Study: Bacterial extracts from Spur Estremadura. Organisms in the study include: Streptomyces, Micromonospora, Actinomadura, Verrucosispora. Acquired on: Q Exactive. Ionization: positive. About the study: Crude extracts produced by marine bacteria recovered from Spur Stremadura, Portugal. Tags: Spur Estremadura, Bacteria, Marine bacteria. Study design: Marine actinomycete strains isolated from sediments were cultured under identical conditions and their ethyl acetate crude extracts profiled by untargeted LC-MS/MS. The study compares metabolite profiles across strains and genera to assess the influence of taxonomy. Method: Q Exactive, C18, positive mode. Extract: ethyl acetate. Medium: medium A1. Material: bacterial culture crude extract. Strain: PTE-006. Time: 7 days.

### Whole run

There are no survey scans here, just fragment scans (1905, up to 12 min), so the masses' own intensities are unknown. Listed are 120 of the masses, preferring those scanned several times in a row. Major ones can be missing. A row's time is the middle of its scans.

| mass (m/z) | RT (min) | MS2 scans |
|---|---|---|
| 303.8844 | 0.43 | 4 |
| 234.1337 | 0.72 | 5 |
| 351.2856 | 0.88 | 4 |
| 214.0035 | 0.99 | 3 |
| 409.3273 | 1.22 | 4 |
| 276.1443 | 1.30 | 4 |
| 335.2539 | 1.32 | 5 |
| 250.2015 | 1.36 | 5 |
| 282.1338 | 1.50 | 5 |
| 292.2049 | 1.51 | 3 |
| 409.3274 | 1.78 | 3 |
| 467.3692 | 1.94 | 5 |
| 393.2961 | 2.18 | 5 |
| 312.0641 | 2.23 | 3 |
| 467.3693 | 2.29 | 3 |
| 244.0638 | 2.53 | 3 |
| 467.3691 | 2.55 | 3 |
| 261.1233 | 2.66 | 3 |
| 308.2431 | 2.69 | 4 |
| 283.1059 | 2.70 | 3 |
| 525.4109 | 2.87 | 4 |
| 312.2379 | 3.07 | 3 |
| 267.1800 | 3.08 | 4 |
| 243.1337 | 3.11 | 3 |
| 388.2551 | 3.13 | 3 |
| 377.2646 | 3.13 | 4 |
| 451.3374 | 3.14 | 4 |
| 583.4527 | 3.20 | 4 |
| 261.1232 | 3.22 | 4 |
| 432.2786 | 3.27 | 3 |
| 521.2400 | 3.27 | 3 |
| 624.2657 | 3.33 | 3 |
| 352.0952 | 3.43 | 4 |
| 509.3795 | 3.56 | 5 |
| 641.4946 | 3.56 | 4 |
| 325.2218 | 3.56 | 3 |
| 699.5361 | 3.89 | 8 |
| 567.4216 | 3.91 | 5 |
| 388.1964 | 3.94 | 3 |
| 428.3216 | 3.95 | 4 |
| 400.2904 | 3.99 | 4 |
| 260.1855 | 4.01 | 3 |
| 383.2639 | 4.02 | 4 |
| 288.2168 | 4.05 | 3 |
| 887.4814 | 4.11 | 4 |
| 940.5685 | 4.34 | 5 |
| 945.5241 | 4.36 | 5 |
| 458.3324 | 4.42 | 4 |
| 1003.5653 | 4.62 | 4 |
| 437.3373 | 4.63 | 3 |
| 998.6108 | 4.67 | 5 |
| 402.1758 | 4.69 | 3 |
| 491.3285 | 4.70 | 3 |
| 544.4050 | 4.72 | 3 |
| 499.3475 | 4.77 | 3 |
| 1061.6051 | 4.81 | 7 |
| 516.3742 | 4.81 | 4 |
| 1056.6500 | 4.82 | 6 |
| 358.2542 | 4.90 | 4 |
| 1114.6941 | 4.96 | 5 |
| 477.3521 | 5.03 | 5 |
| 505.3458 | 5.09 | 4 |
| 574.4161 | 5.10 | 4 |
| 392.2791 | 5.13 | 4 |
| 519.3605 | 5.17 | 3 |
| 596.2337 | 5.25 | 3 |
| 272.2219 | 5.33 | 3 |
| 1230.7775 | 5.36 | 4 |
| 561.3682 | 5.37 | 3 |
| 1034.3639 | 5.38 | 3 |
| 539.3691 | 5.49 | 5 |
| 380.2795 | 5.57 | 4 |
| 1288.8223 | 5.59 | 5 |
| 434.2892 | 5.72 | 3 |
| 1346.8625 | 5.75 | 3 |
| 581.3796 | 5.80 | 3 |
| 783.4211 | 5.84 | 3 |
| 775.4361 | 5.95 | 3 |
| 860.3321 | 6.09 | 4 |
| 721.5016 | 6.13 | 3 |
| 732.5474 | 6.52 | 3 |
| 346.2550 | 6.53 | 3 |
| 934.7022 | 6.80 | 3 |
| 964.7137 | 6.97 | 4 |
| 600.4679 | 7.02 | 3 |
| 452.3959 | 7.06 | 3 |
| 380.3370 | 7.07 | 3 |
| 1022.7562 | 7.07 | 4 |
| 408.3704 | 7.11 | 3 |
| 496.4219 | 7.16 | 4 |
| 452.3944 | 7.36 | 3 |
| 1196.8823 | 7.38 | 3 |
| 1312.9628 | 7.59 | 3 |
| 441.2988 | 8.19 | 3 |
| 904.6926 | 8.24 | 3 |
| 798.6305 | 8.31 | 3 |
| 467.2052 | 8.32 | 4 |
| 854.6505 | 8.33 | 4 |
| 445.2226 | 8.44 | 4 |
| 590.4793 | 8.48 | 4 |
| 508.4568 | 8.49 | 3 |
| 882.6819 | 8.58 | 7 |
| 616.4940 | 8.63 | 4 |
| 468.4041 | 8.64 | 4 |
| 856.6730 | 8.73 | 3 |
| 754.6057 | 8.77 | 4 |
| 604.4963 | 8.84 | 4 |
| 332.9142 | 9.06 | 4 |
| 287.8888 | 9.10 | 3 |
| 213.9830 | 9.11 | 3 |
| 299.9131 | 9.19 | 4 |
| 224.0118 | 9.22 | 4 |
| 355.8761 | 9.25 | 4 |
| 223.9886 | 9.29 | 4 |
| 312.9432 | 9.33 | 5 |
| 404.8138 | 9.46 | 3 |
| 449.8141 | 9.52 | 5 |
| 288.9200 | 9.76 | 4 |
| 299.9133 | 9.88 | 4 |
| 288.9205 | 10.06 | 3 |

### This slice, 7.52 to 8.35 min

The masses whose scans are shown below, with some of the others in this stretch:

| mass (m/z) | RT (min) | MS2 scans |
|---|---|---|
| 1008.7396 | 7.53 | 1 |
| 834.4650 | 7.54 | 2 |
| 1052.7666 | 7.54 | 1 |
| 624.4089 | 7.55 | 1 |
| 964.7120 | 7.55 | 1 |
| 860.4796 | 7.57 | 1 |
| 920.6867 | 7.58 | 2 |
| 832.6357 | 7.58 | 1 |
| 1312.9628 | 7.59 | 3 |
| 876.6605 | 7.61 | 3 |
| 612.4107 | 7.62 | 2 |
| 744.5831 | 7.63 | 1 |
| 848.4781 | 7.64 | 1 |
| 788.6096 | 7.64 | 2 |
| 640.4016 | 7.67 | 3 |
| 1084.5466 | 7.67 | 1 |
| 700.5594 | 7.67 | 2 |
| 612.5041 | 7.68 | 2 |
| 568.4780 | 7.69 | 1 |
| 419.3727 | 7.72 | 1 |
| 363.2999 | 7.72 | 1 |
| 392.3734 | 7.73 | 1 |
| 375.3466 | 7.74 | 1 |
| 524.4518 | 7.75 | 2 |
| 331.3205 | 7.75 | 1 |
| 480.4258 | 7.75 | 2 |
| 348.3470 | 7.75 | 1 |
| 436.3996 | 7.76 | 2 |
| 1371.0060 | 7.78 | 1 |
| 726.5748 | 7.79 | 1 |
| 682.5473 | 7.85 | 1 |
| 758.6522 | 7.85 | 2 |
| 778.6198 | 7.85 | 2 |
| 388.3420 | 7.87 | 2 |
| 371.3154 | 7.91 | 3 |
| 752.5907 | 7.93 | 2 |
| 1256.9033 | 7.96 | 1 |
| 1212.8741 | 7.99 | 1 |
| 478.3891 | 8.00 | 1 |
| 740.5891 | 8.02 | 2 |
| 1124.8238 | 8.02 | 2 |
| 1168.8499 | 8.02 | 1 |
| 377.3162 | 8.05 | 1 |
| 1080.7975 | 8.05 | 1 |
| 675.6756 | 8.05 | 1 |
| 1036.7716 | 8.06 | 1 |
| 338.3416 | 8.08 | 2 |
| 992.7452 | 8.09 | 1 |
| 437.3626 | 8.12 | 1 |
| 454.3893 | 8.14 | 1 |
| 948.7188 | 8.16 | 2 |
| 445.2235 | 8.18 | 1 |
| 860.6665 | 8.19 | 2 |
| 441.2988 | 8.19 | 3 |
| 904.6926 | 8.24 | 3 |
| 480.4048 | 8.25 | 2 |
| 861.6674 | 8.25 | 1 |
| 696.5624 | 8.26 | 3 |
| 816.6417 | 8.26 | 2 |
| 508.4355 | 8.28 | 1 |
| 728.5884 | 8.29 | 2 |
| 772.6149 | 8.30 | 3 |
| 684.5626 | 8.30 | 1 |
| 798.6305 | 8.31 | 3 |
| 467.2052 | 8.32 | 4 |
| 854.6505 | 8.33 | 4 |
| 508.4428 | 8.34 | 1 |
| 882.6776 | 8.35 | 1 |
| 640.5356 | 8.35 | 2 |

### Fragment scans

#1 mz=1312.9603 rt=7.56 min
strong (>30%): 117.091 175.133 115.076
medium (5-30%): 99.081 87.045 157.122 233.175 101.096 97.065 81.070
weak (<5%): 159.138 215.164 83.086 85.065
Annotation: Assigned product ions: 175.133 C9H19O3+, 117.091 C6H13O2+, 115.076 C6H11O2+, 99.081 C6H11O+. [M+NH4]+ of C66H134O23; best candidate, uncertain: CC(O)COC(C)COC(C)COC(C)COC(C)COC(C)COC(C)COC(C)COC(C)COC(C)COC(C)COC(C)COC(C)COC(C)COC(C)COC(C)COC(C)COC(C)COC(C)COC(C)COC(C)COC(C)CO.
Candidates for C66H134O23 [M+NH4]+, with the chance of each: CC(O)COC(C)COC(C)COC(C)COC(C)COC(C)COC(C)COC(C)COC(C)COC(C)COC(C)COC(C)COC(C)COC(C)COC(C)COC(C)COC(C)COC(C)COC(C)COC(C)COC(C)COC(C)CO (64%); other (36%)

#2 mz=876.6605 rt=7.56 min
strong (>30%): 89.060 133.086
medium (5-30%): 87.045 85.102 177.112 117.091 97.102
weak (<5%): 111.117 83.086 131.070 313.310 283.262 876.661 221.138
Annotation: Assigned ions: 133.086 C6H13O3+, 89.060 C4H9O2+, 87.045 C4H7O2+, 85.102 C6H13+. Likely formula C44H90O15 ([M+NH4]+, ion C44H94NO15+). Likely class: Organooxygen compounds.
Candidates for C44H90O15 [M+NH4]+, with the chance of each: CCCCCCCCCCCCCCCCOCCOCCOCCOCCOCCOCCOCCOCCOCCOCCOCCOCCOCCOCCO (43%); other (57%)

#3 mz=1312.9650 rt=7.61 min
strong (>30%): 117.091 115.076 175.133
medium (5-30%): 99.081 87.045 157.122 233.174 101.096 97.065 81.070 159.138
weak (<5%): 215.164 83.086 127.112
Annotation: Fragment formulas: 117.091 C6H13O2+, 115.076 C6H11O2+. [M+NH4]+ of C66H134O23; best candidate, uncertain: CC(O)COC(C)COC(C)COC(C)COC(C)COC(C)COC(C)COC(C)COC(C)COC(C)COC(C)COC(C)COC(C)COC(C)COC(C)COC(C)COC(C)COC(C)COC(C)COC(C)COC(C)COC(C)CO.
Candidates for C66H134O23 [M+NH4]+, with the chance of each: CC(O)COC(C)COC(C)COC(C)COC(C)COC(C)COC(C)COC(C)COC(C)COC(C)COC(C)COC(C)COC(C)COC(C)COC(C)COC(C)COC(C)COC(C)COC(C)COC(C)COC(C)COC(C)CO (64%); other (36%)

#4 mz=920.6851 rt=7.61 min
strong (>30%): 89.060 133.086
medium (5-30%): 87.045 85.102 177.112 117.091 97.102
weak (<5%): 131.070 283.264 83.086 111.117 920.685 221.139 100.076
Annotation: Fragment formulas: 133.086 C6H13O3+, 89.060 C4H9O2+. Tentatively CCCCCCCCCCCCCCCCOCCOCCOCCOCCOCCOCCOCCOCCOCCOCCOCCOCCOCCOCCOCCO or a related isomer (C46H94O16, [M+NH4]+). Likely class: Organooxygen compounds.
Candidates for C46H94O16 [M+NH4]+, with the chance of each: CCCCCCCCCCCCCCCCOCCOCCOCCOCCOCCOCCOCCOCCOCCOCCOCCOCCOCCOCCOCCO (37%); other (63%)

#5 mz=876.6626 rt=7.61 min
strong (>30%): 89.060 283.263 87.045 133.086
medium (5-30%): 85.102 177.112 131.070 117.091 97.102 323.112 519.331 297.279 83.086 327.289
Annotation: Fragments: 283.263 C18H35O2+, 177.112 C8H17O4+, 133.086 C6H13O3+, 89.060 C4H9O2+, 87.045 C4H7O2+, 85.102 C6H13+. Tentatively CCCCCCCCCCCCCCCCOCCOCCOCCOCCOCCOCCOCCOCCOCCOCCOCCOCCOCCOCCO or a related isomer (C44H90O15, [M+NH4]+). Likely class: Organooxygen compounds.
Candidates for C44H90O15 [M+NH4]+, with the chance of each: CCCCCCCCCCCCCCCCOCCOCCOCCOCCOCCOCCOCCOCCOCCOCCOCCOCCOCCOCCO (43%); other (57%)

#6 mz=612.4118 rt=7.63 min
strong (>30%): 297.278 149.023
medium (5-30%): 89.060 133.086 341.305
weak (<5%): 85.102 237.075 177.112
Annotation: Low-mass fragments fit 133.086 C6H13O3+, 89.060 C4H9O2+. Commonly read as 89.060 (polyethylene glycol unit), though other structures fit. Formula: undetermined. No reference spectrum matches.

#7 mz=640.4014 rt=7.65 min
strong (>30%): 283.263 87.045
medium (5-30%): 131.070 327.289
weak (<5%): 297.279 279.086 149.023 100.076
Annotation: Low-mass fragments fit 131.070 C6H11O3+, 87.045 C4H7O2+. Formula: undetermined. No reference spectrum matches.

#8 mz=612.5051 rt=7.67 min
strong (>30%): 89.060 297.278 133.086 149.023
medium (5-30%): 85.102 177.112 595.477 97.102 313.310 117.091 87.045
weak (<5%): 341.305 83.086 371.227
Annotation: Assigned ions: 595.477 C32H67O9+, 297.278 C19H37O2+, 149.023 C8H5O3+, 85.102 C6H13+. Tentatively CCCCCCCCCCCCCCCCOCCOCCOCCOCCOCCOCCOCCOCCO or a related isomer (C32H66O9, [M+NH4]+). Likely class: Organooxygen compounds.

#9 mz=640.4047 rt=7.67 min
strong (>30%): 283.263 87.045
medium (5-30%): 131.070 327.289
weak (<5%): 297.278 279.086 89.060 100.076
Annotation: Ranked ion formulas (unconfirmed): C34H58NO10+, score 0.77. Under C34H58NO10+: fragments: 283.263 C18H35O2+, 87.045 C4H7O2+. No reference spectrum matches.

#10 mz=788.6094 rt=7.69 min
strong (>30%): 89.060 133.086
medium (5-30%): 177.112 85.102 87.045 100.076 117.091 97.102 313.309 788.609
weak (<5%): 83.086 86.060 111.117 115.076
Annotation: Fragment formulas: 133.086 C6H13O3+, 89.060 C4H9O2+. Tentatively CCCCCCCCCCCCCCCCOCCOCCOCCOCCOCCOCCOCCOCCOCCOCCOCCOCCO or a related isomer (C40H82O13, [M+NH4]+). Likely class: Organooxygen compounds.
Candidates for C40H82O13 [M+NH4]+, with the chance of each: CCCCCCCCCCCCCCCCOCCOCCOCCOCCOCCOCCOCCOCCOCCOCCOCCOCCO (38%); CCCCCCCCC(CCCCCC)COCCOCCOCCOCCOCCOCCOCCOCCOCCOCCOCCOCCO (5%); CCCCCCCCCCCCC(CC)COCCOCCOCCOCCOCCOCCOCCOCCOCCOCCOCCOCCO (4%); other (53%)

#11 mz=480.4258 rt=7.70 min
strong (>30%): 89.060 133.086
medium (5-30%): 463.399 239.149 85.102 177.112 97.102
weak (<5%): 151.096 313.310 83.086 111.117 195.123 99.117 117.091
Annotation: Neutral losses: NH3 to 463.399. Fragments: 463.399 C26H55O6+, 239.149 C10H23O6+, 151.096 C6H15O4+, 97.102 C7H13+, 85.102 C6H13+, 83.086 C6H11+. Tentatively 2-[2-[2-[2-(2-hexadecoxyethoxy)ethoxy]ethoxy]ethoxy]ethanol, CCCCCCCCCCCCCCCCOCCOCCOCCOCCOCCO or a related isomer (C26H54O6, [M+NH4]+). Likely class: Organooxygen compounds.

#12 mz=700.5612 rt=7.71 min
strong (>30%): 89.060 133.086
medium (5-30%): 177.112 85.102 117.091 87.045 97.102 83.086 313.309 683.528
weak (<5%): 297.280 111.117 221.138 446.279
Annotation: Low-mass fragments fit 133.086 C6H13O3+, 117.091 C6H13O2+, 89.060 C4H9O2+, 87.045 C4H7O2+, 85.102 C6H13+. Commonly read as 133.086 (polyethylene glycol unit), 89.060 (polyethylene glycol unit), though other structures fit. Formula: undetermined. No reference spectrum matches.

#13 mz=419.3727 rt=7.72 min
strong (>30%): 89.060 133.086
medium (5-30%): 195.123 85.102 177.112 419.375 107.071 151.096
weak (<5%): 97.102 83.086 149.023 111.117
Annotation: Peaks explained: 195.123 C8H19O5+, 85.102 C6H13+. Composition C24H51O5+; not identified further. Likely class: Organooxygen compounds.

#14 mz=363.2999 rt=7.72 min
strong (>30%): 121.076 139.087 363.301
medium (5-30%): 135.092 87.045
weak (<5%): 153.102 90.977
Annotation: Fragment formulas: 139.087 C7H11N2O+, 121.076 C7H9N2+. Likely formula C22H38N2O2 ([M+H]+, ion C22H39N2O2+).

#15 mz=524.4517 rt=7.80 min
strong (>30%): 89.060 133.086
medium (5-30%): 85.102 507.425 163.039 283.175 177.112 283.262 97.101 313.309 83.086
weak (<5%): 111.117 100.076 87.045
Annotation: Neutral losses: NH3 to 507.425. Fragment formulas: 507.425 C28H59O7+, 283.175 C12H27O7+, 85.102 C6H13+. Tentatively CCCCCCCCCCCCCCCCOCCOCCOCCOCCOCCOCCO or a related isomer (C28H58O7, [M+NH4]+). Likely class: Organooxygen compounds.

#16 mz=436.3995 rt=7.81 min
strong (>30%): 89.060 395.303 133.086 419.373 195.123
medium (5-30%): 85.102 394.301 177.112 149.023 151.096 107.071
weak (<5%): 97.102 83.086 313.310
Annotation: Fragments: 419.373 C24H51O5+, 195.123 C8H19O5+. Likely formula C24H50O5 ([M+NH4]+, ion C24H54NO5+). Likely class: Organooxygen compounds.
Candidates for C24H50O5 [M+NH4]+, with the chance of each: 2-[2-[2-(2-hexadecoxyethoxy)ethoxy]ethoxy]ethanol, CCCCCCCCCCCCCCCCOCCOCCOCCOCCO (48%); other (52%)

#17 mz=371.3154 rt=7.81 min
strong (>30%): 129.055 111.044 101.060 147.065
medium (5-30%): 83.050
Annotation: Fragments: 147.065 C6H11O4+, 129.055 C6H9O3+, 111.044 C6H7O2+, 101.060 C5H9O2+, 83.050 C5H7O+. [M+H]+ of Di(2-ethylhexyl) adipate (C22H42O4); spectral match. CCCCC(CC)COC(=O)CCCCC(=O)OCC(CC)CCCC. Class: Lipids and lipid-like molecules / Fatty Acyls.

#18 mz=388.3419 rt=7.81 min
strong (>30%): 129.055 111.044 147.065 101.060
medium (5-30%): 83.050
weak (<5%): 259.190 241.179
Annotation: Comes out with scan 17, and the two masses fit one molecule, C22H42O4, as [M+H]+ there and [M+NH4]+ here. So this ion is probably C22H46NO4+.

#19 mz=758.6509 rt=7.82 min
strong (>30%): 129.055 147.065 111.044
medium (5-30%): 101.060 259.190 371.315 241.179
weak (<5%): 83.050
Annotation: Comes out with scan 17, and the two masses fit one molecule, C22H42O4, as [M+H]+ there and [2M+NH4]+ here. [2M+NH4]+ of C22H42O4, probably Di(2-ethylhexyl) adipate, CCCCC(CC)COC(=O)CCCCC(=O)OCC(CC)CCCC. Likely class: Fatty Acyls. This ion alone may not settle the call.

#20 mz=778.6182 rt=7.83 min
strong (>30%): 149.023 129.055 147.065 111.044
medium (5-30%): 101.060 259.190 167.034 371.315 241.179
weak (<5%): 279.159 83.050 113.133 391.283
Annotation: Peaks explained: 149.023 C8H5O3+, 147.065 C6H11O4+, 129.055 C6H9O3+. Tentative composition C46H84NO8+.

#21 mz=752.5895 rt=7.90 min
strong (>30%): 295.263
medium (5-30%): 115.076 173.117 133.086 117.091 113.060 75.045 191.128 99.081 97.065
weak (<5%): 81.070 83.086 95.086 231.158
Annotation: Low-mass fragments fit 133.086 C6H13O3+, 117.091 C6H13O2+, 115.076 C6H11O2+, 113.060 C6H9O2+, 75.045 C3H7O2+. Ranked ion formulas (unconfirmed): C40H82NO11+, score 0.31. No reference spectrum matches.

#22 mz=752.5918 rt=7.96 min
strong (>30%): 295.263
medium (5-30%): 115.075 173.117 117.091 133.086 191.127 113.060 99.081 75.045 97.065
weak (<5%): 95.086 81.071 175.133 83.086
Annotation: Low-mass fragments fit 133.086 C6H13O3+, 117.091 C6H13O2+, 115.075 C6H11O2+, 113.060 C6H9O2+, 99.081 C6H11O+. Commonly read as 133.086 (polyethylene glycol unit), though other structures fit. Ranked ion formulas (unconfirmed): C44H83NO6P+, score 0.26. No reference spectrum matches.

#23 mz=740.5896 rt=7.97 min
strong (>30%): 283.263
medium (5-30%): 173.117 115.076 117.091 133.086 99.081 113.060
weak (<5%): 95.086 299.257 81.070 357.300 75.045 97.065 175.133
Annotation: Low-mass fragments fit 133.086 C6H13O3+, 117.091 C6H13O2+, 115.076 C6H11O2+, 113.060 C6H9O2+, 99.081 C6H11O+. Formula: undetermined. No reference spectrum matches.

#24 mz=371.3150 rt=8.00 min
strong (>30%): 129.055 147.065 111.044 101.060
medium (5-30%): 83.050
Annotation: Fragment formulas: 147.065 C6H11O4+, 129.055 C6H9O3+, 111.044 C6H7O2+. Neutral formula C22H42O4 ([M+H]+); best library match Di(2-ethylhexyl) adipate, SMILES CCCCC(CC)COC(=O)CCCCC(=O)OCC(CC)CCCC. No standard was run, so an isomer is possible. Compound class: Lipids and lipid-like molecules > Fatty Acyls.

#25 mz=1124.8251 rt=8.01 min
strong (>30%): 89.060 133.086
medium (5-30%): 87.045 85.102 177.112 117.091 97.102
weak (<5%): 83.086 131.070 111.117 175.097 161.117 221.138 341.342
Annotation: Assigned product ions: 133.086 C6H13O3+, 89.060 C4H9O2+, 87.045 C4H7O2+, 85.102 C6H13+. Tentatively CCCCCCCCCCCCCCCCCCOCCOCCOCCOCCOCCOCCOCCOCCOCCOCCOCCOCCOCCOCCOCCOCCOCCOCCOCCO or a related isomer (C56H114O20, [M+NH4]+).
Candidates for C56H114O20 [M+NH4]+, with the chance of each: CCCCCCCCCCCCCCCCCCOCCOCCOCCOCCOCCOCCOCCOCCOCCOCCOCCOCCOCCOCCOCCOCCOCCOCCOCCO (41%); other (59%)

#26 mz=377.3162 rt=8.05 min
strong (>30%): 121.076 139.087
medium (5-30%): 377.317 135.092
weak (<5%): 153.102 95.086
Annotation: Fragments: 139.087 C7H11N2O+, 135.092 C8H11N2+, 121.076 C7H9N2+. Likely formula C23H40N2O2 ([M+H]+, ion C23H41N2O2+). Likely class: Fatty Acyls.
Candidates for C23H40N2O2 [M+H]+, with the chance of each: CCCCCCCCCCCCCCCC(=O)OCc1cnc(C)c(C)n1 (in silico) (9%); CCCCCCCCCCCCCCCC(=O)OCc1cnc(C)nc1C (in silico) (4%); other (87%)

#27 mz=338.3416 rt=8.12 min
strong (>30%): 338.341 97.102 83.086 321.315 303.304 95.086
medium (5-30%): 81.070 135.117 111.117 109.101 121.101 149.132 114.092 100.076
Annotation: Assigned ions: 321.315 C22H41O+, 97.102 C7H13+, 83.086 C6H11+. Likely formula C22H43NO ([M+H]+, ion C22H44NO+). Likely class: Fatty Acyls.

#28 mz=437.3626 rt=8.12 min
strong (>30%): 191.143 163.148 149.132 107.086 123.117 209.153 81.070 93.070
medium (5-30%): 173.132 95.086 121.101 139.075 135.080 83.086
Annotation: Peaks explained: 191.143 C13H19O+, 163.148 C12H19+. Tentative composition C27H49O4+.

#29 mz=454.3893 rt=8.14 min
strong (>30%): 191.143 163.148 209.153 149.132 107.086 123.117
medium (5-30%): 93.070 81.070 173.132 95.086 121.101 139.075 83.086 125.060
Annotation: Assigned product ions: 209.153 C13H21O2+, 191.143 C13H19O+, 163.148 C12H19+, 149.132 C11H17+, 123.117 C9H15+, 107.086 C8H11+. Composition C27H52NO4+; not identified further.

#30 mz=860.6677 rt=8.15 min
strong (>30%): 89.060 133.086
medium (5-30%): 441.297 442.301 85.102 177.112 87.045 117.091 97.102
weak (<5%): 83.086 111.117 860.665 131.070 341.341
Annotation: Fragment formulas: 442.301 C20H44NO9+, 133.086 C6H13O3+, 89.060 C4H9O2+. Tentative composition C44H94NO14+.

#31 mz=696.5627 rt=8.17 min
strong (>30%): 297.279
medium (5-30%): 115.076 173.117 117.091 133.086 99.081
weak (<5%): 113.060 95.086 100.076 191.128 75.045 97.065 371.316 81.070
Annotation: Low-mass fragments fit 133.086 C6H13O3+, 117.091 C6H13O2+, 115.076 C6H11O2+, 99.081 C6H11O+. Ranked ion formulas (unconfirmed): C37H78NO10+, score 0.70. If right, neutral C37H74O10, [M+NH4]+. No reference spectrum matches.

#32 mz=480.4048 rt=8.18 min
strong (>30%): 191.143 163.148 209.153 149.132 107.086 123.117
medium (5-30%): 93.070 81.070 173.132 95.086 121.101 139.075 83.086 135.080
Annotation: Peaks explained: 191.143 C13H19O+, 163.148 C12H19+. Composition C29H54NO4+; not identified further. Likely class: Fatty Acyls.

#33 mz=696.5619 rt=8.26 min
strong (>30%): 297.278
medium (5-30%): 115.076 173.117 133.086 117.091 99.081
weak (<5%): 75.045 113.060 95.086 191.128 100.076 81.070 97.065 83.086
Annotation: Ranked ion formulas (unconfirmed): C37H78NO10+, score 0.76. If right, neutral C37H74O10, [M+NH4]+. Under C37H78NO10+: assigned product ions: 297.278 C19H37O2+, 173.117 C9H17O3+, 117.091 C6H13O2+, 115.076 C6H11O2+, 99.081 C6H11O+, 75.045 C3H7O2+. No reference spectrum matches.

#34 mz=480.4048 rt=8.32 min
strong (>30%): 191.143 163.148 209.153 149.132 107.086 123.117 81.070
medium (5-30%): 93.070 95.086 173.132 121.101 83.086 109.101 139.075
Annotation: Assigned ions: 209.153 C13H21O2+, 191.143 C13H19O+, 163.148 C12H19+, 149.132 C11H17+, 123.117 C9H15+, 107.086 C8H11+. Composition C29H54NO4+; not identified further. Likely class: Fatty Acyls.

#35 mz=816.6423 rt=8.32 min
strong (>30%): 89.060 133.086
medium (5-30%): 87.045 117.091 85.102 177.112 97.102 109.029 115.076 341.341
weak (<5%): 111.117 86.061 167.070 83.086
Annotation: Fragment formulas: 133.086 C6H13O3+, 89.060 C4H9O2+. Likely formula C42H86O13 ([M+NH4]+, ion C42H90NO13+). Likely class: Organooxygen compounds.

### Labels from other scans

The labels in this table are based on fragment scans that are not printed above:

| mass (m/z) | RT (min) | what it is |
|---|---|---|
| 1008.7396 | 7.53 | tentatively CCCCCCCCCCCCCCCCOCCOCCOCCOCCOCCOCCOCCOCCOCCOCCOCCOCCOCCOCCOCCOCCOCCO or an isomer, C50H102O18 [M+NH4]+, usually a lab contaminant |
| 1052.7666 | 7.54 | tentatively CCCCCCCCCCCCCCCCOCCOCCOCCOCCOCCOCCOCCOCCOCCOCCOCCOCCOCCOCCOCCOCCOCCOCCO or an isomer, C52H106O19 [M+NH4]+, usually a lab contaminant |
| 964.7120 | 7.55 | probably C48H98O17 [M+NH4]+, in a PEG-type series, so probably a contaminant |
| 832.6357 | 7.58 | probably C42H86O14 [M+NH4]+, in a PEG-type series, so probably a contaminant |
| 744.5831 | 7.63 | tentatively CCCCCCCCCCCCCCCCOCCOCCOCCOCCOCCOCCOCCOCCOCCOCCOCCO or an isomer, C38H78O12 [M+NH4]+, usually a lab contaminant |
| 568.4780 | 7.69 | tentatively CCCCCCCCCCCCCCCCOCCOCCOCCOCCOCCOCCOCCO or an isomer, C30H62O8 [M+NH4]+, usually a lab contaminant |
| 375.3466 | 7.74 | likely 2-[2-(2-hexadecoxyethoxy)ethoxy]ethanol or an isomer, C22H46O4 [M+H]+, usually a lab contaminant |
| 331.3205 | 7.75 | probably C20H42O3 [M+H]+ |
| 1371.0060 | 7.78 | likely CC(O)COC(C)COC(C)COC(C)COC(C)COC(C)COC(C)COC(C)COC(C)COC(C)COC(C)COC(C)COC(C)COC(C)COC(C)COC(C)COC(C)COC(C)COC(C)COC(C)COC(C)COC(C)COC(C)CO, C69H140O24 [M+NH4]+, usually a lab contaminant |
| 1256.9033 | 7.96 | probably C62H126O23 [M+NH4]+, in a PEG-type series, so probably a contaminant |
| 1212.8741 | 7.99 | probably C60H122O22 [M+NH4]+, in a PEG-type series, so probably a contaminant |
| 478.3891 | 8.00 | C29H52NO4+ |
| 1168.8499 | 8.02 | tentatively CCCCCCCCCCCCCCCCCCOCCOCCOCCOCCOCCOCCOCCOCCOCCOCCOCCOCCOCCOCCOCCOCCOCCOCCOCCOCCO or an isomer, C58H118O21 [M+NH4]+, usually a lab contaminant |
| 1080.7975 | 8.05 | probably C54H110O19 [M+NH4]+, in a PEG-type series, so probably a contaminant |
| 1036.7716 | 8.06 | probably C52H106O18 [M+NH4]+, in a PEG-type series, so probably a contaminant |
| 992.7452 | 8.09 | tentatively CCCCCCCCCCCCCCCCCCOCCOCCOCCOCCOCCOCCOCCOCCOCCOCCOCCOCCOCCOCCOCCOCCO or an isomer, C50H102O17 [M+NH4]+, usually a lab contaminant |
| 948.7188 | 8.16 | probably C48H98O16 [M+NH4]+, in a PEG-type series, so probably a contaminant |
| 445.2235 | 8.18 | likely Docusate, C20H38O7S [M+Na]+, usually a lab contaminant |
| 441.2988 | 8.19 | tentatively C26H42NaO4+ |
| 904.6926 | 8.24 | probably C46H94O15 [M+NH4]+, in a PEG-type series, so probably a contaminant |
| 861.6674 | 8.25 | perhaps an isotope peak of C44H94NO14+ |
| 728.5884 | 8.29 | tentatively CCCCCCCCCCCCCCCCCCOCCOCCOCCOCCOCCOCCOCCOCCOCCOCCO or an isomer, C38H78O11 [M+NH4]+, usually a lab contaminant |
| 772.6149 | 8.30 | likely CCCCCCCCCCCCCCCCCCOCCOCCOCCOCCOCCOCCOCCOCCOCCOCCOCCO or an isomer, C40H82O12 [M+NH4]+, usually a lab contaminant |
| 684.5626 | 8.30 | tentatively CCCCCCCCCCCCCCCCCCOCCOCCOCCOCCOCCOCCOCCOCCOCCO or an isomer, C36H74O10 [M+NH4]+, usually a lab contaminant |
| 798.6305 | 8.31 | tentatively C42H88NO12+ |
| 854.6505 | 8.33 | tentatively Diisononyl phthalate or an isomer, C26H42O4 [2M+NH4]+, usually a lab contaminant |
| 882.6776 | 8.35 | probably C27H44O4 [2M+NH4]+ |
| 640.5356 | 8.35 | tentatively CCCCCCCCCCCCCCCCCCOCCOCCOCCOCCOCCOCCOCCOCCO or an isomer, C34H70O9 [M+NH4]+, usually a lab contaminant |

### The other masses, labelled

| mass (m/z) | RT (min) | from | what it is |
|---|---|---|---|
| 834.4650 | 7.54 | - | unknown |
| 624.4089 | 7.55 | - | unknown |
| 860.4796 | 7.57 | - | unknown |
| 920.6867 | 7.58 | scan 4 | tentatively CCCCCCCCCCCCCCCCOCCOCCOCCOCCOCCOCCOCCOCCOCCOCCOCCOCCOCCOCCOCCO or an isomer, C46H94O16 [M+NH4]+, usually a lab contaminant |
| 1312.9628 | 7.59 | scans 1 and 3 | tentatively CC(O)COC(C)COC(C)COC(C)COC(C)COC(C)COC(C)COC(C)COC(C)COC(C)COC(C)COC(C)COC(C)COC(C)COC(C)COC(C)COC(C)COC(C)COC(C)COC(C)COC(C)COC(C)CO, C66H134O23 [M+NH4]+, usually a lab contaminant |
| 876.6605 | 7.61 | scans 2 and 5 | tentatively CCCCCCCCCCCCCCCCOCCOCCOCCOCCOCCOCCOCCOCCOCCOCCOCCOCCOCCOCCO or an isomer, C44H90O15 [M+NH4]+, usually a lab contaminant |
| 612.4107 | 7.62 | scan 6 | unknown |
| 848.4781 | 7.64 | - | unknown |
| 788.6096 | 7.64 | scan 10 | tentatively CCCCCCCCCCCCCCCCOCCOCCOCCOCCOCCOCCOCCOCCOCCOCCOCCOCCO or an isomer, C40H82O13 [M+NH4]+, usually a lab contaminant |
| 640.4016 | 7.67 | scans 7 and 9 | unknown |
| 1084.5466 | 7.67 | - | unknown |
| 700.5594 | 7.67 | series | likely a PEG-type polymer or detergent, one of a series 44.026 Da apart in neutral mass |
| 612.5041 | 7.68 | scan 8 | tentatively CCCCCCCCCCCCCCCCOCCOCCOCCOCCOCCOCCOCCOCCO or an isomer, C32H66O9 [M+NH4]+, usually a lab contaminant |
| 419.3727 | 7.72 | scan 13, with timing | probably [M+H]+ of the molecule that gives 436.3996 (C24H50O5), in a PEG-type series, so probably a contaminant |
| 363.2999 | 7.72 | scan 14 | probably C22H38N2O2 [M+H]+ |
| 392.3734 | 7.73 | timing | probably [M+NH4]+ of the molecule that gives 375.3466 (likely 2-[2-(2-hexadecoxyethoxy)ethoxy]ethanol or an isomer), usually a lab contaminant |
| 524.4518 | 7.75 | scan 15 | tentatively CCCCCCCCCCCCCCCCOCCOCCOCCOCCOCCOCCO or an isomer, C28H58O7 [M+NH4]+, usually a lab contaminant |
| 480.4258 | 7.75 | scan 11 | tentatively 2-[2-[2-[2-(2-hexadecoxyethoxy)ethoxy]ethoxy]ethoxy]ethanol or an isomer, C26H54O6 [M+NH4]+, usually a lab contaminant |
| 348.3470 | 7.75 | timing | probably [M+NH4]+ of the molecule that gives 331.3205 (C20H42O3) |
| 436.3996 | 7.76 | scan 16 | probably C24H50O5 [M+NH4]+, in a PEG-type series, so probably a contaminant |
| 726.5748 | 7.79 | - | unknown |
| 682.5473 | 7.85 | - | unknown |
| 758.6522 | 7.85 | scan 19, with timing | probably [2M+NH4]+ of the molecule that gives 371.3154 (putatively Di(2-ethylhexyl) adipate), usually a lab contaminant |
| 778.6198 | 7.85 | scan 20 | tentatively C46H84NO8+ |
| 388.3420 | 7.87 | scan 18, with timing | probably [M+NH4]+ of the molecule that gives 371.3154 (putatively Di(2-ethylhexyl) adipate), usually a lab contaminant |
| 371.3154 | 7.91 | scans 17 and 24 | putatively Di(2-ethylhexyl) adipate, C22H42O4 [M+H]+, usually a lab contaminant |
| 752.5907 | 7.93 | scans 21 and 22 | unknown |
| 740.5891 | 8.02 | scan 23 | unknown |
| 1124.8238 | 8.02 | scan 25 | tentatively CCCCCCCCCCCCCCCCCCOCCOCCOCCOCCOCCOCCOCCOCCOCCOCCOCCOCCOCCOCCOCCOCCOCCOCCOCCO or an isomer, C56H114O20 [M+NH4]+, usually a lab contaminant |
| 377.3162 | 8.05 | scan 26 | probably C23H40N2O2 [M+H]+ |
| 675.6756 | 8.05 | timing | probably [2M+H]+ of the molecule that gives 338.3416 (C22H43NO) |
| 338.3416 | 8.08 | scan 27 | probably C22H43NO [M+H]+ |
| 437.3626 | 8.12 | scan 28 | tentatively C27H49O4+ |
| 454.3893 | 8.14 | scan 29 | C27H52NO4+ |
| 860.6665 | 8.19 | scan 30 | tentatively C44H94NO14+, in a PEG-type series, so probably a contaminant |
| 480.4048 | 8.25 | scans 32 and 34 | C29H54NO4+ |
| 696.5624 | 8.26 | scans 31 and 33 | unknown |
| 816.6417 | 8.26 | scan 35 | probably C42H86O13 [M+NH4]+, in a PEG-type series, so probably a contaminant |
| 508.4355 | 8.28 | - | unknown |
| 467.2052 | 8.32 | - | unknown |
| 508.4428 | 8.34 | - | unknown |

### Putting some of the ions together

- At 7.74 min, 2 masses probably come from one molecule, likely 2-[2-(2-hexadecoxyethoxy)ethoxy]ethanol or an isomer (C22H46O4), usually a lab contaminant: 375.3466 [M+H]+ and 392.3734 [M+NH4]+.
- At 7.75 min, 2 masses probably come from one molecule, C20H42O3: 331.3205 [M+H]+ and 348.3470 [M+NH4]+.
- At 7.76 min, 2 masses probably come from one molecule, C24H50O5, in a PEG-type series, so probably a contaminant: 436.3996 [M+NH4]+ and 419.3727 [M+H]+.
- At 7.91 min, 3 masses probably come from one molecule, putatively Di(2-ethylhexyl) adipate (C22H42O4), usually a lab contaminant: 371.3154 [M+H]+, 388.3420 [M+NH4]+ and 758.6522 [2M+NH4]+.
- At 8.08 min, 2 masses probably come from one molecule, C22H43NO: 338.3416 [M+H]+ and 675.6756 [2M+H]+.